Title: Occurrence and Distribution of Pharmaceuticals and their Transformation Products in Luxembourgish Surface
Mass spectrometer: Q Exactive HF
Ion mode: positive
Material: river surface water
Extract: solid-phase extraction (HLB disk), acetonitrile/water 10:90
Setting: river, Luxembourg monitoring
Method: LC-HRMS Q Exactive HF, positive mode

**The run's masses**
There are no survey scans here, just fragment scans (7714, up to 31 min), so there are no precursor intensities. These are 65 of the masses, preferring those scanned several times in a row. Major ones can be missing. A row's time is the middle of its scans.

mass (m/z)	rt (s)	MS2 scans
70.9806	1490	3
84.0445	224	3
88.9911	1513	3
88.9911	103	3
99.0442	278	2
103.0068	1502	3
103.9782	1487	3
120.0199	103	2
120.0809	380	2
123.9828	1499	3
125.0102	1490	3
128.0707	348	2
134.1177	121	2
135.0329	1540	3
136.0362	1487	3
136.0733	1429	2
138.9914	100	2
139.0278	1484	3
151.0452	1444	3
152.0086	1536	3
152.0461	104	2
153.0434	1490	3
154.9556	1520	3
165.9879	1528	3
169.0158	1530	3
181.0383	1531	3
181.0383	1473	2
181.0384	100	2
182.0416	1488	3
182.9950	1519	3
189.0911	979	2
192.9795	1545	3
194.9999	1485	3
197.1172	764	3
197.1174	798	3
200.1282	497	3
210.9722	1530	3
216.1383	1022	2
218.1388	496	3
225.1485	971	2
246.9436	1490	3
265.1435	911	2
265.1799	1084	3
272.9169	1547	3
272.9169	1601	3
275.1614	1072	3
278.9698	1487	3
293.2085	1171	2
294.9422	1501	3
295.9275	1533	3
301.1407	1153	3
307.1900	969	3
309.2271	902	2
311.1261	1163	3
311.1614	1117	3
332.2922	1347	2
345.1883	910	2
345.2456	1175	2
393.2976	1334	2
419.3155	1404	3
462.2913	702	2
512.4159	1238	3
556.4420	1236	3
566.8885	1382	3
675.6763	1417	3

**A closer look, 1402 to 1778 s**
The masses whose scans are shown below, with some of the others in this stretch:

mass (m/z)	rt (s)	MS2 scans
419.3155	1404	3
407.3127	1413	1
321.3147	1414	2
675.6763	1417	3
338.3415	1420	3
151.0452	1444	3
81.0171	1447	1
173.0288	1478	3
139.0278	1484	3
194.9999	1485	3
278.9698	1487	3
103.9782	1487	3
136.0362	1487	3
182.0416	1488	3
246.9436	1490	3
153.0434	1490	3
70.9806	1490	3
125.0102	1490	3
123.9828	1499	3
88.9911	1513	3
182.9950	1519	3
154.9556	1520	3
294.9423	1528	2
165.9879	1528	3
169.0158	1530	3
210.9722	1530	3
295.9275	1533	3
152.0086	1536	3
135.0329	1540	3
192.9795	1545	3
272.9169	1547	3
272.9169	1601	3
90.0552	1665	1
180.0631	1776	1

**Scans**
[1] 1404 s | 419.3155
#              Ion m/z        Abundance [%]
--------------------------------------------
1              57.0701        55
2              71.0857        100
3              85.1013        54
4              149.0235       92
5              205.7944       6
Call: Level 4: C26H43O4+.
Fragment ions: 149.0235 = C8H5O3+; 85.1013 = C6H13+; 71.0857 = C5H11+; 57.0701 = C4H9+

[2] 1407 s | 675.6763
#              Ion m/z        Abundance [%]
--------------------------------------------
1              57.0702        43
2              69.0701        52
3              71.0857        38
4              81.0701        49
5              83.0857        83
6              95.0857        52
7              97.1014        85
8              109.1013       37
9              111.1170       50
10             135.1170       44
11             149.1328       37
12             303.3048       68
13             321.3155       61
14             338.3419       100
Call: The ion is C44H87N2O2+. Confidence 0.99. Class: Fatty Acyls.
Fragment ions: 338.3419 = C22H44NO+; 321.3155 = C22H41O+; 303.3048 = C22H39+; 149.1328 = C11H17+; 135.1170 = C10H15+; 111.1170 = C8H15+; 109.1013 = C8H13+; 97.1014 = C7H13+; 95.0857 = C7H11+; 83.0857 = C6H11+; 81.0701 = C6H9+; 71.0857 = C5H11+; 69.0701 = C5H9+; 57.0702 = C4H9+

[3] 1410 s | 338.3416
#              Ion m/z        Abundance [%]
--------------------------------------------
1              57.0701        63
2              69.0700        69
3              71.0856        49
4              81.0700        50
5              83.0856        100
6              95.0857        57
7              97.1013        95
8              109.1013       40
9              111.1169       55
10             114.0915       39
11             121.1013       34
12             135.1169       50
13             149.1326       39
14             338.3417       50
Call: The ion is C22H44NO+. Confidence 1.00. Class: Fatty Acyls. Possibly formed in the source.
Fragment ions: 338.3417 = precursor; 149.1326 = C11H17+; 135.1169 = C10H15+; 121.1013 = C9H13+; 114.0915 = C6H12NO+; 111.1169 = C8H15+; 109.1013 = C8H13+; 97.1013 = C7H13+; 95.0857 = C7H11+; 83.0856 = C6H11+; 81.0700 = C6H9+; 71.0856 = C5H11+; 69.0700 = C5H9+; 57.0701 = C4H9+

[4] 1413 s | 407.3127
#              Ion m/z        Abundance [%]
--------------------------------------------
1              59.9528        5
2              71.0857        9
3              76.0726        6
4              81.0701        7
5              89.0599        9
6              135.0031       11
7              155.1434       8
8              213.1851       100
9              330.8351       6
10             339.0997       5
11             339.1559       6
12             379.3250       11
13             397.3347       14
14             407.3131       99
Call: Fragments with one fitting formula: 155.1434 C10H19O+, 89.0599 C4H9O2+, 81.0701 C6H9+, 71.0857 C5H11+. Tentative formulas, best first: C20H43N2O6+ 0.09.

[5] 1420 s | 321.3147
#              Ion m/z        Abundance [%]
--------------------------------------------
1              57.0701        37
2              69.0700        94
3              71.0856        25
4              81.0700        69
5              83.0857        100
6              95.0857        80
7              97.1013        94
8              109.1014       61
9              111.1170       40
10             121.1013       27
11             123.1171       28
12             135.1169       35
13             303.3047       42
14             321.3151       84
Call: The ion is C22H41O+. Confidence 1.00. Class: Fatty Acyls.
Fragment ions: 321.3151 = precursor; 303.3047 = C22H39+; 135.1169 = C10H15+; 123.1171 = C9H15+; 121.1013 = C9H13+; 111.1170 = C8H15+; 109.1014 = C8H13+; 97.1013 = C7H13+; 95.0857 = C7H11+; 83.0857 = C6H11+; 81.0700 = C6H9+; 71.0856 = C5H11+; 69.0700 = C5H9+; 57.0701 = C4H9+

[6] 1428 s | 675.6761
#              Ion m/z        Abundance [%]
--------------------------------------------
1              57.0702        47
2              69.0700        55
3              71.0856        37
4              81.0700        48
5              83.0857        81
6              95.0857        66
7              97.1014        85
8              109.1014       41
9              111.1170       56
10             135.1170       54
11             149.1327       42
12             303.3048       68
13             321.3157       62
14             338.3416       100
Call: The ion is C44H87N2O2+. Confidence 0.99. Class: Fatty Acyls.
Fragment ions: 338.3416 = C22H44NO+; 321.3157 = C22H41O+; 303.3048 = C22H39+; 149.1327 = C11H17+; 135.1170 = C10H15+; 111.1170 = C8H15+; 109.1014 = C8H13+; 97.1014 = C7H13+; 95.0857 = C7H11+; 83.0857 = C6H11+; 81.0700 = C6H9+; 71.0856 = C5H11+; 69.0700 = C5H9+; 57.0702 = C4H9+

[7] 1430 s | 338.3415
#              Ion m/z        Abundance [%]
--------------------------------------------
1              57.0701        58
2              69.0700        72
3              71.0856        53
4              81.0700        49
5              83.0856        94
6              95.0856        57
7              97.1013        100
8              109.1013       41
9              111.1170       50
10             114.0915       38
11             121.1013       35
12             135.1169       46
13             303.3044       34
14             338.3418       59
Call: The ion is C22H44NO+. Confidence 1.00. Class: Fatty Acyls. Possibly formed in the source.
Fragment ions: 338.3418 = precursor; 303.3044 = C22H39+; 135.1169 = C10H15+; 121.1013 = C9H13+; 114.0915 = C6H12NO+; 111.1170 = C8H15+; 109.1013 = C8H13+; 97.1013 = C7H13+; 95.0856 = C7H11+; 83.0856 = C6H11+; 81.0700 = C6H9+; 71.0856 = C5H11+; 69.0700 = C5H9+; 57.0701 = C4H9+

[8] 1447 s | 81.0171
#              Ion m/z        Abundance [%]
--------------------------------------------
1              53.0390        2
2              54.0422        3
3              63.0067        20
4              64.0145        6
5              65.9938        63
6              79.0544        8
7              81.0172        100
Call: Mass differences fit H2O to 63.0067.

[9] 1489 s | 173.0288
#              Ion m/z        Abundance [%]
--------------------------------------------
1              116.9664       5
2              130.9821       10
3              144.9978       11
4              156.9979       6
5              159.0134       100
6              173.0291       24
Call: Mass differences fit C2H4 to 144.9978, C3H6 to 130.9821.

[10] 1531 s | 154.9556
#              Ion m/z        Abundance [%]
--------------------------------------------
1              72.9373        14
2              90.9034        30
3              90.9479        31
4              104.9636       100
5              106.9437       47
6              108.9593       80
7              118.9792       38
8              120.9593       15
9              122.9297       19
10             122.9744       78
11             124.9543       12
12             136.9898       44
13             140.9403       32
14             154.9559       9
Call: Reads as inorganic or metal-containing ion. Confidence 0.80.

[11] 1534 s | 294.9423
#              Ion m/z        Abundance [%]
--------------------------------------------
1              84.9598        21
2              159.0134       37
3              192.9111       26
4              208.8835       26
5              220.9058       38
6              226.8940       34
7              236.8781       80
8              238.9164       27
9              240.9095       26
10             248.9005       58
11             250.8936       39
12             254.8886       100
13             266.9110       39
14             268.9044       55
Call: Reads as salt cluster ion. Confidence 0.80.

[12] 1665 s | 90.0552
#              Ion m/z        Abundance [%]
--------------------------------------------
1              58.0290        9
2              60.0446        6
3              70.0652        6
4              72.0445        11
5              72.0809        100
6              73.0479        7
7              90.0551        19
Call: The ion is C3H8NO2+. Much of the strong signal is not assigned to this ion.

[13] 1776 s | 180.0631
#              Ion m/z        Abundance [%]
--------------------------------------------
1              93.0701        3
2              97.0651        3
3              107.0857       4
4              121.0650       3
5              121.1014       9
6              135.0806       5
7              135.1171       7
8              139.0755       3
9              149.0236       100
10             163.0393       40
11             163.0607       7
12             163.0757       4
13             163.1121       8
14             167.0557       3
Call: Tentative composition C7H11NNaO3+. Another ion of the same compound would help confirm this. Much of the strong signal is not assigned to this ion.

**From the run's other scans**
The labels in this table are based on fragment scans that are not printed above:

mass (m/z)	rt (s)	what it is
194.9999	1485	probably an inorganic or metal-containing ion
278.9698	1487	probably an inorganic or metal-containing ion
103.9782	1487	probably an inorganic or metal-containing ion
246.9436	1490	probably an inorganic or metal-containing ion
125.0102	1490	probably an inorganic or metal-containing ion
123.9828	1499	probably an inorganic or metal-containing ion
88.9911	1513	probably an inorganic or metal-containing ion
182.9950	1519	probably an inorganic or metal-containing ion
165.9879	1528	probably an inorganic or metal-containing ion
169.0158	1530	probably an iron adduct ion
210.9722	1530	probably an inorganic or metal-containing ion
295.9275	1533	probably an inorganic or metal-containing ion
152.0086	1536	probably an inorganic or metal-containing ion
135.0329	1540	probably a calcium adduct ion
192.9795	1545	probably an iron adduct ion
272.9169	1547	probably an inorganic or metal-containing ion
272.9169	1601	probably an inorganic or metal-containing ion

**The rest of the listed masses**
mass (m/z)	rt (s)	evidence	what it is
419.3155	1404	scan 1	C26H43O4+
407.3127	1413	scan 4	unassigned
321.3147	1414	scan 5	C22H41O+
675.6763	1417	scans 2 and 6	C44H87N2O2+
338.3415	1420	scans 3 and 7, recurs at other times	C22H44NO+ (perhaps background, or a peak's tail)
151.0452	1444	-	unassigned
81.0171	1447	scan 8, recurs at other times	unassigned (perhaps background, or a peak's tail)
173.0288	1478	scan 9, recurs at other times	unassigned (perhaps background, or a peak's tail)
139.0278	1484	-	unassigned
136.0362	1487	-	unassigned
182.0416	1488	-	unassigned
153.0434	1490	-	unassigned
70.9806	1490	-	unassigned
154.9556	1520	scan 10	probably an inorganic or metal-containing ion
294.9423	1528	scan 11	probably a salt cluster ion
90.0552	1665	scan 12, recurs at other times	probably C3H8NO2+ (the spectrum may be mixed) (perhaps background, or a peak's tail)
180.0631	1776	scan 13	tentatively C7H11NNaO3+ (the spectrum may be mixed)